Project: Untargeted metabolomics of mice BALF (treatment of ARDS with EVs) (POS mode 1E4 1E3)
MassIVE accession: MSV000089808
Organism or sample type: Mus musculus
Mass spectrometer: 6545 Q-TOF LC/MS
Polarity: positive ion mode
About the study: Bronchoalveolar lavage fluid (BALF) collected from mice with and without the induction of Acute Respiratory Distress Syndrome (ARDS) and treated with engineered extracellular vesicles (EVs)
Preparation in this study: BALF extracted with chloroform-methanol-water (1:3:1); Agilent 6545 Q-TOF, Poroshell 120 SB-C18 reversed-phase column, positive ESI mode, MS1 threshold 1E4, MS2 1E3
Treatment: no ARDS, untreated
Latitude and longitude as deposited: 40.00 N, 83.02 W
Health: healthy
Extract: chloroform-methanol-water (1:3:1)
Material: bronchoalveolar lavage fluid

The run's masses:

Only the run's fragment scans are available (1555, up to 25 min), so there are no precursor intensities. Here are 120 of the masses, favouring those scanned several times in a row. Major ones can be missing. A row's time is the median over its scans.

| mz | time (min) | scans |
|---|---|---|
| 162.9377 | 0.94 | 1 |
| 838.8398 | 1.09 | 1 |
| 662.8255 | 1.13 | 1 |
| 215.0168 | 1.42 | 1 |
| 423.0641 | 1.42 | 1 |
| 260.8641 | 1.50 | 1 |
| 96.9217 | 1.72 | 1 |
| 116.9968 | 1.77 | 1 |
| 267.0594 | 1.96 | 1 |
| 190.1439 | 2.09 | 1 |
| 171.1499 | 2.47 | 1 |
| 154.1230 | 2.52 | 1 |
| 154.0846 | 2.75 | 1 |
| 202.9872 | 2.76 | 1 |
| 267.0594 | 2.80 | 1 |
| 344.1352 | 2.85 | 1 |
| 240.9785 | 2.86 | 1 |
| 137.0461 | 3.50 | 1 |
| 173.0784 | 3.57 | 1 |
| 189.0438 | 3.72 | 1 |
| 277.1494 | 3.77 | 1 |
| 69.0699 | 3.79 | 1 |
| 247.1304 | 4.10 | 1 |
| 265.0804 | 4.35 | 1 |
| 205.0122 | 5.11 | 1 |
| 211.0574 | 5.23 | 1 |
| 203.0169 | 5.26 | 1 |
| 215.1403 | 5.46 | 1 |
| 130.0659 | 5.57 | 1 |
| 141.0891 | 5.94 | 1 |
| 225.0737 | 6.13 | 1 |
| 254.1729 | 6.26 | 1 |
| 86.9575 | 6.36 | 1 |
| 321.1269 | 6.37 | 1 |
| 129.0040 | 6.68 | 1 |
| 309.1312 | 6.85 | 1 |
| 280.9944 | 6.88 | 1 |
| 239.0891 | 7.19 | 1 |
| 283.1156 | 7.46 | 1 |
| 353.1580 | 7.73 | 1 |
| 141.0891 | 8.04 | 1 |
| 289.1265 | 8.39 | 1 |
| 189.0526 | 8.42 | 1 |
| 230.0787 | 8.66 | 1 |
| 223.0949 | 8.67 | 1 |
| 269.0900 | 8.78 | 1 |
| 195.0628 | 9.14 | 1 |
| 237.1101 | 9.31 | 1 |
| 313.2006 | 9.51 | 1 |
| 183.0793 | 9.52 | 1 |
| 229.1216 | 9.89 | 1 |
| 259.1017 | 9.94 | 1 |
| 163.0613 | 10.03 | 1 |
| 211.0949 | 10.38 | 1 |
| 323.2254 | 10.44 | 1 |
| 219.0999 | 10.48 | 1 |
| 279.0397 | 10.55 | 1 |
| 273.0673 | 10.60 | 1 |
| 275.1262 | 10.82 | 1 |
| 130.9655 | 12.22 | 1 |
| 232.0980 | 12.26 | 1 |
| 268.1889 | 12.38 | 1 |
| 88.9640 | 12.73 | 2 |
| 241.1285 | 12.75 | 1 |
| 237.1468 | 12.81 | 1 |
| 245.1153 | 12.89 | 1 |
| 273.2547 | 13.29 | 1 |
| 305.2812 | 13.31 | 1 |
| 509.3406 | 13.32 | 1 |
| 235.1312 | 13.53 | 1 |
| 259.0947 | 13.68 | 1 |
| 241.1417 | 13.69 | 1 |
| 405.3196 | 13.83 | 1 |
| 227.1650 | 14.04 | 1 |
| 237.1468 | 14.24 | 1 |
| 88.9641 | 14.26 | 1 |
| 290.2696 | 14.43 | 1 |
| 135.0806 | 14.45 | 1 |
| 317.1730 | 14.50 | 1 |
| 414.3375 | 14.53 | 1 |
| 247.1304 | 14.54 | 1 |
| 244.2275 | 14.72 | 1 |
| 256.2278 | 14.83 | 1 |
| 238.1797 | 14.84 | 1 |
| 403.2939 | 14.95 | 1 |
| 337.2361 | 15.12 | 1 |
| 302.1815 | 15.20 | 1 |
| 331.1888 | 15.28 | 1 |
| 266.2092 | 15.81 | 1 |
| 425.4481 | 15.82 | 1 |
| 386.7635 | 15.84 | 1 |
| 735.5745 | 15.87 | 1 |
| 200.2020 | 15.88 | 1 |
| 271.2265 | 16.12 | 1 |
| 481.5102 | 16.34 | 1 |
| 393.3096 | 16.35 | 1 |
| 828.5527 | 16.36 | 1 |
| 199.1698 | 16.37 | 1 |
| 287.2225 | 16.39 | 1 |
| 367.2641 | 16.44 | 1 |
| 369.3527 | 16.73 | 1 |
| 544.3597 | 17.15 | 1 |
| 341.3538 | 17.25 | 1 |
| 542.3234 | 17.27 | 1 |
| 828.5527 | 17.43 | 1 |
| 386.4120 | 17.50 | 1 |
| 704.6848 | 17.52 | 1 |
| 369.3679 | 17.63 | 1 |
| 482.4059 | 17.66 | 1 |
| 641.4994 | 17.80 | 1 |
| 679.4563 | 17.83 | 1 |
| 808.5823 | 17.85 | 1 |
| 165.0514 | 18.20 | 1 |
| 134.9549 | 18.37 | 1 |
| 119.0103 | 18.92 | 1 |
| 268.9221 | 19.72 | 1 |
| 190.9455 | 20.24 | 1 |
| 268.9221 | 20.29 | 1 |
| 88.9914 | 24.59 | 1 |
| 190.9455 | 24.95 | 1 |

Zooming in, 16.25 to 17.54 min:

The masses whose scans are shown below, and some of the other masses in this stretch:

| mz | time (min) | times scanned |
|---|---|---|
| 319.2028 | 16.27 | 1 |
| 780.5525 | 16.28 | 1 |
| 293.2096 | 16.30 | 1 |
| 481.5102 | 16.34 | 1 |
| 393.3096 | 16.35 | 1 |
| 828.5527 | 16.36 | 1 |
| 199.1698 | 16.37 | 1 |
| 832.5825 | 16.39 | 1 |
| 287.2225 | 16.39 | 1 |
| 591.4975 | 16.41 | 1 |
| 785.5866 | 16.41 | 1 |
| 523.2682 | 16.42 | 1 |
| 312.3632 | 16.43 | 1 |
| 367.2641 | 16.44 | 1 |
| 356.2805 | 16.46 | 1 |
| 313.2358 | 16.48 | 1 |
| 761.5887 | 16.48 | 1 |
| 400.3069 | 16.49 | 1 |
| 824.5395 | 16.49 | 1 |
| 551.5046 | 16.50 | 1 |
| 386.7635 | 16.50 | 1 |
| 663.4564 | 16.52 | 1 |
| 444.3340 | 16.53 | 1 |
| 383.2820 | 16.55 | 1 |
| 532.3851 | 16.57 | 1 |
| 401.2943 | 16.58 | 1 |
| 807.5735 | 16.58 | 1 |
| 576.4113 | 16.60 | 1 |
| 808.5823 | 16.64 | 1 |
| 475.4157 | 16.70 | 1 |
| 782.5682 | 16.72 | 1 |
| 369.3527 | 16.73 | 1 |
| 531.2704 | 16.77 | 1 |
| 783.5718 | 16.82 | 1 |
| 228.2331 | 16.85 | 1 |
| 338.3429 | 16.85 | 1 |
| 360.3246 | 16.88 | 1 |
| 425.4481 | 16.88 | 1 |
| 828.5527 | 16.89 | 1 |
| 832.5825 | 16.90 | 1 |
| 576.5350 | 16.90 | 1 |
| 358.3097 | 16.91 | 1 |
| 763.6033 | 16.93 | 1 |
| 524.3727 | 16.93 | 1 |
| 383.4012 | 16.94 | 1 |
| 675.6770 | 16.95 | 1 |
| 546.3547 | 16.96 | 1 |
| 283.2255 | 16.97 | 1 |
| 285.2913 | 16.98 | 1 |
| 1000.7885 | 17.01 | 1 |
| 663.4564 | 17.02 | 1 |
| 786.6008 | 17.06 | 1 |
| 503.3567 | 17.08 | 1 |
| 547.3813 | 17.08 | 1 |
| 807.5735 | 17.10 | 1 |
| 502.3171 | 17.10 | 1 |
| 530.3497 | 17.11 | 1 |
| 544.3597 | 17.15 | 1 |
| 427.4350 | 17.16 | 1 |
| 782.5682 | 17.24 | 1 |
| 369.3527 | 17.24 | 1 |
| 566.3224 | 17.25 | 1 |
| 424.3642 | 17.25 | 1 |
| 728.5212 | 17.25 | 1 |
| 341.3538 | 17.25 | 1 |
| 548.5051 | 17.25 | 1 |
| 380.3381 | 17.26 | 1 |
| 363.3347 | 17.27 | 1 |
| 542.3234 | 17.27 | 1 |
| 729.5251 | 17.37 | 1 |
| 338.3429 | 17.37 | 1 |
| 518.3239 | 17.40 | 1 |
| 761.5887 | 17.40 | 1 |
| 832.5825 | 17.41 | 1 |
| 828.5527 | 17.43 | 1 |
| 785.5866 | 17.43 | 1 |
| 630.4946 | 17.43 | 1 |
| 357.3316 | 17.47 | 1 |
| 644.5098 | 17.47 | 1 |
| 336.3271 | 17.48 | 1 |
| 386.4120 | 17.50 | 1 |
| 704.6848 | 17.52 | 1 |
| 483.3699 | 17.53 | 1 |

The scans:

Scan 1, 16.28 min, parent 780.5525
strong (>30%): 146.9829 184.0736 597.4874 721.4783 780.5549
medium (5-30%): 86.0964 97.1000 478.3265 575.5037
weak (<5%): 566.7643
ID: Ion C42H80NNaO8P+, likely [M+Na]+ of C42H80NO8P; structure open. (p = 0.95) Likely class: Glycerophospholipids.

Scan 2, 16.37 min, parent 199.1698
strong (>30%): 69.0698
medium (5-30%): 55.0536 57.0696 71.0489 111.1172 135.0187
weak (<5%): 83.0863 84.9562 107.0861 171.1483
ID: Composition C12H23O2+; not identified further. (p = 1.00).
Chance of each structure for C12H24O3 [M+H-H2O]+: CC(C)C(=O)OCC(C)(C)C(O)C(C)C (10%); not listed (90%)

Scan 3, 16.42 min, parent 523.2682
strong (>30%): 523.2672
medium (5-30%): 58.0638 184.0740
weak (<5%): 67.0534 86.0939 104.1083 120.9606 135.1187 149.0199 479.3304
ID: Formula: undetermined. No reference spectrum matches.

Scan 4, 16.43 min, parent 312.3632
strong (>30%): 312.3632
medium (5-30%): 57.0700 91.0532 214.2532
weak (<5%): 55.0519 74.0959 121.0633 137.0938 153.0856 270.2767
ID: Tentative composition C21H46N+.

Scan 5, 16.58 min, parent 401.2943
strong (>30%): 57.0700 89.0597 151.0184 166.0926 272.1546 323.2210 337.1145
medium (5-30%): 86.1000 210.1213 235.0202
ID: Formula: undetermined. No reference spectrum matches.

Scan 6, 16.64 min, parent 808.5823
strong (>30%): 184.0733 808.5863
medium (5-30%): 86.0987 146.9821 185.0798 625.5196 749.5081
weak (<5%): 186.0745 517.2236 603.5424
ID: Losses from the precursor: C3H9N to 749.5081. Formula: undetermined. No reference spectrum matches. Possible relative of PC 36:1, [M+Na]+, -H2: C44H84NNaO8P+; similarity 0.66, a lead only.

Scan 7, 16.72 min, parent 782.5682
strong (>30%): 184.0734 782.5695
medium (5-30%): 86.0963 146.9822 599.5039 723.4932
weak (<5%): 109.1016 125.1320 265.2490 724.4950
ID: Composition C42H82NNaO8P+; not identified further. (p = 0.97)

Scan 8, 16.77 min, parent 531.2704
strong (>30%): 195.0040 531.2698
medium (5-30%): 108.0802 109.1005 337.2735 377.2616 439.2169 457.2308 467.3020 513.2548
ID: Tentative composition C24H45NaO9P+. (p = 0.55) Likely class: Glycerophospholipids.

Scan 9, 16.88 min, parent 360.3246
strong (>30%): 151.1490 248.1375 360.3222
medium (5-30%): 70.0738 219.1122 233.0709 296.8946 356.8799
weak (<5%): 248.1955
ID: Composition C22H43NNaO+; not identified further. This ion alone may not settle the call. Much of the strong signal is not assigned to this ion.

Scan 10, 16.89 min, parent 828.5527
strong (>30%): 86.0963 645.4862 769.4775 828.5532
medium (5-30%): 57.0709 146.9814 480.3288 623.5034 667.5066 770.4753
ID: Losses from the precursor: C3H9N to 769.4775. Ion C46H80NNaO8P+, likely [M+Na]+ of C46H80NO8P; structure open. (p = 0.84) Likely class: Glycerophospholipids.

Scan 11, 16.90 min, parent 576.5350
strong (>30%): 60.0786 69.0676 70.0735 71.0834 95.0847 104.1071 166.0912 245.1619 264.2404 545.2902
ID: Formula: undetermined. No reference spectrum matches.

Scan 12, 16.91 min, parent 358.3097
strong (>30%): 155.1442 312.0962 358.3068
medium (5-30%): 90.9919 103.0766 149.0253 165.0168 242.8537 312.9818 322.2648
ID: Tentative composition C22H41NNaO+. This ion alone may not settle the call.

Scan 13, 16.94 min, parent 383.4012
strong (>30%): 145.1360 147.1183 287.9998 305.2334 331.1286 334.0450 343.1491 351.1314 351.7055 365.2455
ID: Formula: undetermined. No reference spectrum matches.

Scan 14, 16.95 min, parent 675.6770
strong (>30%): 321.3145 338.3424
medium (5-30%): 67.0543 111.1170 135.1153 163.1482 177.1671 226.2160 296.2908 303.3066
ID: A weak lead: FA 22:1 amide, C22H43NO, [2M+H]+. This ion alone may not settle the call. (p = 0.56)

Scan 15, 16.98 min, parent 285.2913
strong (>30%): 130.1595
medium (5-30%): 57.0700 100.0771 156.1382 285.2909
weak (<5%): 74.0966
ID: [M+H]+ of C17H36N2O, probably 1,1,3,3-Tetrabutylurea, CCCCN(CCCC)C(O)=[N+](CCCC)CCCC. (p = 0.72).
Chance of each structure for C17H37N2O [M+H]+: 1,1,3,3-Tetrabutylurea, CCCCN(CCCC)C(O)=[N+](CCCC)CCCC (72%); not listed (28%)

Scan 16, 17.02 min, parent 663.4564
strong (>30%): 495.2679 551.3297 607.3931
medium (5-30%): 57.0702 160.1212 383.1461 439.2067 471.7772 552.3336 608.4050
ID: Losses from the precursor: C4H8 to 607.3931. [M+H]+ of C42H63O4P, probably Tris(2,4-di-tert-butylphenyl)phosphate, CC(C)(C)c1ccc(OP(=O)(Oc2ccc(C(C)(C)C)cc2C(C)(C)C)Oc2ccc(C(C)(C)C)cc2C(C)(C)C)c(C(C)(C)C)c1. A better scan would help confirm this. (p = 0.74).
Chance of each structure for C42H63O4P [M+H]+: Tris(2,4-di-tert-butylphenyl)phosphate, CC(C)(C)c1ccc(OP(=O)(Oc2ccc(C(C)(C)C)cc2C(C)(C)C)Oc2ccc(C(C)(C)C)cc2C(C)(C)C)c(C(C)(C)C)c1 (74%); tris(3,5-ditert-butylphenyl) phosphate, CC(C)(C)c1cc(OP(=O)(Oc2cc(C(C)(C)C)cc(C(C)(C)C)c2)Oc2cc(C(C)(C)C)cc(C(C)(C)C)c2)cc(C(C)(C)C)c1 (4%); not listed (22%)

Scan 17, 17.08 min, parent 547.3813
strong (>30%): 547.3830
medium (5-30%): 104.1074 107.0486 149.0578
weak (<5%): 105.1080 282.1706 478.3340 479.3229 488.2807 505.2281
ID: Formula: undetermined. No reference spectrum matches.

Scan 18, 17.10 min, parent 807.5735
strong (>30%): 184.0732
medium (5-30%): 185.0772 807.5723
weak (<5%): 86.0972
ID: A weak lead: PC 38:6, C46H80NO8P, [M+H]+. The selected precursor is its M+1 isotope peak. (p = 0.67)

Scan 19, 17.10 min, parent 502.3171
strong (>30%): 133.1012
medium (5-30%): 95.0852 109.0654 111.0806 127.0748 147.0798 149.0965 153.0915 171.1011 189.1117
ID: [M+NH4]+ of C29H40O6, probably CCCc1ccc(C2OC(C(O)CO)C3OC(c4ccc(CCC)cc4)OC(CCC)C3O2)cc1. (p = 0.79). Likely class: Benzene and substituted derivatives.
Chance of each structure for C29H40O6 [M+NH4]+: CCCc1ccc(C2OC(C(O)CO)C3OC(c4ccc(CCC)cc4)OC(CCC)C3O2)cc1 (79%); not listed (21%)

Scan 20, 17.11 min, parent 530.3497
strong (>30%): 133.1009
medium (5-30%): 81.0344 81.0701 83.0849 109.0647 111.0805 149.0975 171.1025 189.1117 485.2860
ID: Ion C31H48NO6+, likely [M+NH4]+ of C31H44O6; structure open. (p = 0.87) Likely class: Benzene and substituted derivatives.

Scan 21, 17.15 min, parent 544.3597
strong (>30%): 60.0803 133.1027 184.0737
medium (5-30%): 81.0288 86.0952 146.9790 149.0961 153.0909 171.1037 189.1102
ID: Formula: undetermined. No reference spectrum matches.

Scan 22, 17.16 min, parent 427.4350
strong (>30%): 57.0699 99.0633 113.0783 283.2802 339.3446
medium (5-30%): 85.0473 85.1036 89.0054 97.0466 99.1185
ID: Formula: undetermined. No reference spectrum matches.

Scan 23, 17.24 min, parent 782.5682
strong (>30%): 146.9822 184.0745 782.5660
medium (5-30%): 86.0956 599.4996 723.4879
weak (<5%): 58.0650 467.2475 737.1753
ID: Tentative composition C42H82NNaO8P+. (p = 0.64)

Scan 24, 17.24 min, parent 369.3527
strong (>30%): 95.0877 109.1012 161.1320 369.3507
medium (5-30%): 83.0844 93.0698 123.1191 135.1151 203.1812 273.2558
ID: Composition C27H45+; not identified further.

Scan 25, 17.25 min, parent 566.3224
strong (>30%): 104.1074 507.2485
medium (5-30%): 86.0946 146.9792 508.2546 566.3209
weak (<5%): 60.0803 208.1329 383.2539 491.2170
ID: Losses from the precursor: C3H9N to 507.2485. Probably LPC 20:4, C28H50NO7P, as [M+Na]+. (p = 0.88)

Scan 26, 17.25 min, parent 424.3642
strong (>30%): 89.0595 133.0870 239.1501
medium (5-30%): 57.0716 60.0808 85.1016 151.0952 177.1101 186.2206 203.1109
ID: [M+NH4]+ of C22H46O6; probably Laureth-5, CCCCCCCCCCCCOCCOCCOCCOCCOCCO or a near isomer. (p = 0.75). Likely class: Organooxygen compounds.
Chance of each structure for C22H46O6 [M+NH4]+: Laureth-5, CCCCCCCCCCCCOCCOCCOCCOCCOCCO (47%); CCCCCCCCCCC(C)OCCOCCOCCOCCOCCO (17%); CCCCCCCCCC(CC)OCCOCCOCCOCCOCCO (9%); CCCCCCCC(CCCC)OCCOCCOCCOCCOCCO (4%); not listed (23%)

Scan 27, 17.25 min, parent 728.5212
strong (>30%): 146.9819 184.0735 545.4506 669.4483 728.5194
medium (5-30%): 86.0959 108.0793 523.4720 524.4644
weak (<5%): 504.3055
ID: Losses from the precursor: C3H9N to 669.4483. Ion C38H76NNaO8P+, likely [M+Na]+ of C38H76NO8P; structure open. (p = 0.73) Likely class: Glycerophospholipids.

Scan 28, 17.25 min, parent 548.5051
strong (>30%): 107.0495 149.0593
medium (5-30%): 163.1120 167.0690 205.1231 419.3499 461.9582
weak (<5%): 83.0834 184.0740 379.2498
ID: Tentatively Irganox 1076, CCCCCCCCCCCCCCCCCCOC(=O)CCc1cc(C(C)(C)C)c(O)c(C(C)(C)C)c1 or a related isomer (C35H62O3, [M+NH4]+). (p = 0.64) Likely class: Fatty Acyls.

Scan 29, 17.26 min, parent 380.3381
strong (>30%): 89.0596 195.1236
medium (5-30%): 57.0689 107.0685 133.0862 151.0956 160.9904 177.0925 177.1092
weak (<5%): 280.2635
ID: Formula: undetermined. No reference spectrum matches.

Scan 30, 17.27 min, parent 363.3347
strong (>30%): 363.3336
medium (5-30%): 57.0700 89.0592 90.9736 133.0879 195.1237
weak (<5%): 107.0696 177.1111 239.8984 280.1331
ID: Composition C21H44N2NaO+; not identified further. This ion alone may not settle the call.

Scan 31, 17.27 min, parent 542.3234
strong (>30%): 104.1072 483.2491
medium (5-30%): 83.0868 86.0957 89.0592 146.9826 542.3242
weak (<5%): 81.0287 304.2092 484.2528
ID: Losses from the precursor: C3H9N to 483.2491. Ion C26H50NNaO7P+, likely [M+Na]+ of C26H50NO7P; structure open. (p = 0.95) Likely class: Glycerophospholipids.

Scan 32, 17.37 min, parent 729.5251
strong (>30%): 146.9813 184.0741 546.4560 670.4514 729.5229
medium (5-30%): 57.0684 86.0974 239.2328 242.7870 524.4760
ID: Losses from the precursor: C3H9N to 670.4514. A weak lead: PC 30:0, C38H76NO8P, [M+Na]+. The selected precursor is its M+1 isotope peak. (p = 0.57)

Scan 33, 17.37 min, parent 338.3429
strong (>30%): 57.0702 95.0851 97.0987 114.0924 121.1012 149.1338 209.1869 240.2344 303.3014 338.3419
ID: Composition C22H44NO+; not identified further.

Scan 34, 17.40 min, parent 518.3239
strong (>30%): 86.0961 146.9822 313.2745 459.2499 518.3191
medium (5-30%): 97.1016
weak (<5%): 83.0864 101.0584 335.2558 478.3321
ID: Losses from the precursor: C3H9N to 459.2499. A weak lead: LPC 16:0, C24H50NO7P, [M+Na]+. (p = 0.69)

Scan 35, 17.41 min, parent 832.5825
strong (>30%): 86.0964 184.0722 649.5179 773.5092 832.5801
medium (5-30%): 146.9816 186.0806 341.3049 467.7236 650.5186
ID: Losses from the precursor: C3H9N to 773.5092. Formula: undetermined. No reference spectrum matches.

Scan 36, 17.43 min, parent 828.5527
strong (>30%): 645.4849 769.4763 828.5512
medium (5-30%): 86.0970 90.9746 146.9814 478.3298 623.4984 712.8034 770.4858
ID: Losses from the precursor: C3H9N to 769.4763. Ion C46H80NNaO8P+, likely [M+Na]+ of C46H80NO8P; structure open. (p = 0.83) Likely class: Glycerophospholipids.

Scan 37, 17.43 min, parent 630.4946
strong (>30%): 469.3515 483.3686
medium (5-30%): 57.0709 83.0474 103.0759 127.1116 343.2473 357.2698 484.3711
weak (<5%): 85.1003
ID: Formula: undetermined. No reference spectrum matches.

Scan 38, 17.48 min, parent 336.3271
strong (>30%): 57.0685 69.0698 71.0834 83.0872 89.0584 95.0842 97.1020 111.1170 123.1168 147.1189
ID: Composition C22H42NO+; not identified further.

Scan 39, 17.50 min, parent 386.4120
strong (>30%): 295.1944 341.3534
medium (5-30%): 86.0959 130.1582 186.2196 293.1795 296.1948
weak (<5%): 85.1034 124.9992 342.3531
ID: Losses from the precursor: C2H7N to 341.3534. Tentative composition C23H52N3O+. This ion alone may not settle the call. (p = 0.61)

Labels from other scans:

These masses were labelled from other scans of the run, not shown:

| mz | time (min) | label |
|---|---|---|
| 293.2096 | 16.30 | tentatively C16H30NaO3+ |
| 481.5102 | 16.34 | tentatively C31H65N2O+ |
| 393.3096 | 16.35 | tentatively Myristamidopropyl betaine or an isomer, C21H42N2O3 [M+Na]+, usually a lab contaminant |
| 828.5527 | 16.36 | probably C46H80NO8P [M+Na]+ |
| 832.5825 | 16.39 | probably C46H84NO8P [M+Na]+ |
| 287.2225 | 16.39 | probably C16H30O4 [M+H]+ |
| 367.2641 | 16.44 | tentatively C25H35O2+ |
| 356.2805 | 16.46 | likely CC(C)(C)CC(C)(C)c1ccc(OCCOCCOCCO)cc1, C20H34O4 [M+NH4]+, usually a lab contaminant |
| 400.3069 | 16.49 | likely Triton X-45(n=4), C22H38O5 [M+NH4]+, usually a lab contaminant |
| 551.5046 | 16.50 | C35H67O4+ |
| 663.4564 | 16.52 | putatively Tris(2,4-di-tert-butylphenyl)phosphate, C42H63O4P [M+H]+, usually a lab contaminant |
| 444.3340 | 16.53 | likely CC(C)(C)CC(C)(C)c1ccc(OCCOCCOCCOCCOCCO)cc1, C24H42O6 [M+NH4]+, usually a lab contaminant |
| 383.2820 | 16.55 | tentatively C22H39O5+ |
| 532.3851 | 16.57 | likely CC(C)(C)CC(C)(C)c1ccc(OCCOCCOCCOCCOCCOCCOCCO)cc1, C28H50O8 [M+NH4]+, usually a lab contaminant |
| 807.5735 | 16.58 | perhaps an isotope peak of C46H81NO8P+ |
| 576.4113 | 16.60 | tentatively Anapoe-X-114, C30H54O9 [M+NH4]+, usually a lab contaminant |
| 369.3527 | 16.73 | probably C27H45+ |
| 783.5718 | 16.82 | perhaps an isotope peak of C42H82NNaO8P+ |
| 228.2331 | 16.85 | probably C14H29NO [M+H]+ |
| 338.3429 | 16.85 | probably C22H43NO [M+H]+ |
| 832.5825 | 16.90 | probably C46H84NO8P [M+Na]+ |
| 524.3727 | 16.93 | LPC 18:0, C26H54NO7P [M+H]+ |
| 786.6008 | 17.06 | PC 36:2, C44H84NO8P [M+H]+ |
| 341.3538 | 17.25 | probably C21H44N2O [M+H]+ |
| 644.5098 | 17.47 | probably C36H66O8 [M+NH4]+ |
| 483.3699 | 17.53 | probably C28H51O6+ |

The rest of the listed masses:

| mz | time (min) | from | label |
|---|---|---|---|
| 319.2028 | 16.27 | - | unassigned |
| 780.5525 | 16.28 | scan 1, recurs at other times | probably C42H80NO8P [M+Na]+ (perhaps background, or a peak's tail) |
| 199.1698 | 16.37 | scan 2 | C12H23O2+ |
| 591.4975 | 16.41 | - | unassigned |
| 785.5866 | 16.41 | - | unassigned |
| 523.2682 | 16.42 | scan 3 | unassigned |
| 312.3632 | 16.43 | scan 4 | tentatively C21H46N+ |
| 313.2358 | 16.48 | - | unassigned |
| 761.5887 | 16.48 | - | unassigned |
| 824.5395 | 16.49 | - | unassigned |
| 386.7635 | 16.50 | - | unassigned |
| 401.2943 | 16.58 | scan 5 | unassigned |
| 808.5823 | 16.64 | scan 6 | unassigned |
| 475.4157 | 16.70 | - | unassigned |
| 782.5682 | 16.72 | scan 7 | C42H82NNaO8P+ |
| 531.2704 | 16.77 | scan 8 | tentatively C24H45NaO9P+ |
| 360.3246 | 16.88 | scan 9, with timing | probably [M+Na]+ of the molecule that gives 675.6770 (tentatively FA 22:1 amide), usually a lab contaminant |
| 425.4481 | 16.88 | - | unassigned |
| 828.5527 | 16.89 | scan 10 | probably C46H80NO8P [M+Na]+ |
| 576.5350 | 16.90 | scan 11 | unassigned |
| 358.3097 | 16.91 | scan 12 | tentatively C22H41NNaO+ |
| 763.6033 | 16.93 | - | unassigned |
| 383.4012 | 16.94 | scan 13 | unassigned |
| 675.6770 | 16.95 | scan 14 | tentatively FA 22:1 amide, C22H43NO [2M+H]+, usually a lab contaminant |
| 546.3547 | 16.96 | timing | probably [M+Na]+ of the molecule that gives 524.3727 (LPC 18:0) |
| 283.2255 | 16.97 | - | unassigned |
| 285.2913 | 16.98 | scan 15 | likely 1,1,3,3-Tetrabutylurea, C17H36N2O [M+H]+, usually a lab contaminant |
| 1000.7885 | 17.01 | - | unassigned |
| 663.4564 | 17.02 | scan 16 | likely Tris(2,4-di-tert-butylphenyl)phosphate, C42H63O4P [M+H]+, usually a lab contaminant |
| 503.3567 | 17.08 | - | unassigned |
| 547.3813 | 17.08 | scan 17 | unassigned |
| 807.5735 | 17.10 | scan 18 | perhaps an isotope peak of C46H81NO8P+ |
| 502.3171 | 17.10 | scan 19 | likely CCCc1ccc(C2OC(C(O)CO)C3OC(c4ccc(CCC)cc4)OC(CCC)C3O2)cc1, C29H40O6 [M+NH4]+ |
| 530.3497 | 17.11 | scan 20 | probably C31H44O6 [M+NH4]+ |
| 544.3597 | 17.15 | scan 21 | unassigned |
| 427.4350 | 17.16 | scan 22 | unassigned |
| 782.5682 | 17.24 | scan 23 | tentatively C42H82NNaO8P+ |
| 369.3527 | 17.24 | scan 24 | probably C27H45+ |
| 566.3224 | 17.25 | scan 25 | likely LPC 20:4, C28H50NO7P [M+Na]+ |
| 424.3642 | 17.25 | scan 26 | likely Laureth-5 or an isomer, C22H46O6 [M+NH4]+, usually a lab contaminant |
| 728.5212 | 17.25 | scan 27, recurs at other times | probably C38H76NO8P [M+Na]+ (perhaps background, or a peak's tail) |
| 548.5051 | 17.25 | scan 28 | tentatively Irganox 1076 or an isomer, C35H62O3 [M+NH4]+, usually a lab contaminant |
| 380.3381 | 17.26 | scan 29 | unassigned |
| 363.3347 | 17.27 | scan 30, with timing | probably [M+Na]+ of the molecule that gives 341.3538 (C21H44N2O) |
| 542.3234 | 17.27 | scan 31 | probably C26H50NO7P [M+Na]+ |
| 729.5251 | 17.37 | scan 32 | perhaps an isotope peak of C38H76NNaO8P+ |
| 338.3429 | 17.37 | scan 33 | probably C22H44NO+ |
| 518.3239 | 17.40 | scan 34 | tentatively LPC 16:0, C24H50NO7P [M+Na]+ |
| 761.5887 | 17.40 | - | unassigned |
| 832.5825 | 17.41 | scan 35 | unassigned |
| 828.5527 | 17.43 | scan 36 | probably C46H80NO8P [M+Na]+ |
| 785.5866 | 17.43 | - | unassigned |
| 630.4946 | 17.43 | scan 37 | unassigned |
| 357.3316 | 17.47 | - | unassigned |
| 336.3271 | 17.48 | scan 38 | probably C22H42NO+ |
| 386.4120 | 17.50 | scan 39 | tentatively C23H52N3O+ |
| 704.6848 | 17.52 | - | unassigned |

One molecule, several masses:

- At 16.93 min, 2 masses probably come from one molecule, LPC 18:0 (C26H54NO7P): 524.3727 [M+H]+ and 546.3547 [M+Na]+.
- At 16.95 min, 2 masses probably come from one molecule, tentatively FA 22:1 amide (C22H43NO), usually a lab contaminant: 675.6770 [2M+H]+ and 360.3246 [M+Na]+.
- At 17.25 min, 2 masses probably come from one molecule, C21H44N2O: 341.3538 [M+H]+ and 363.3347 [M+Na]+.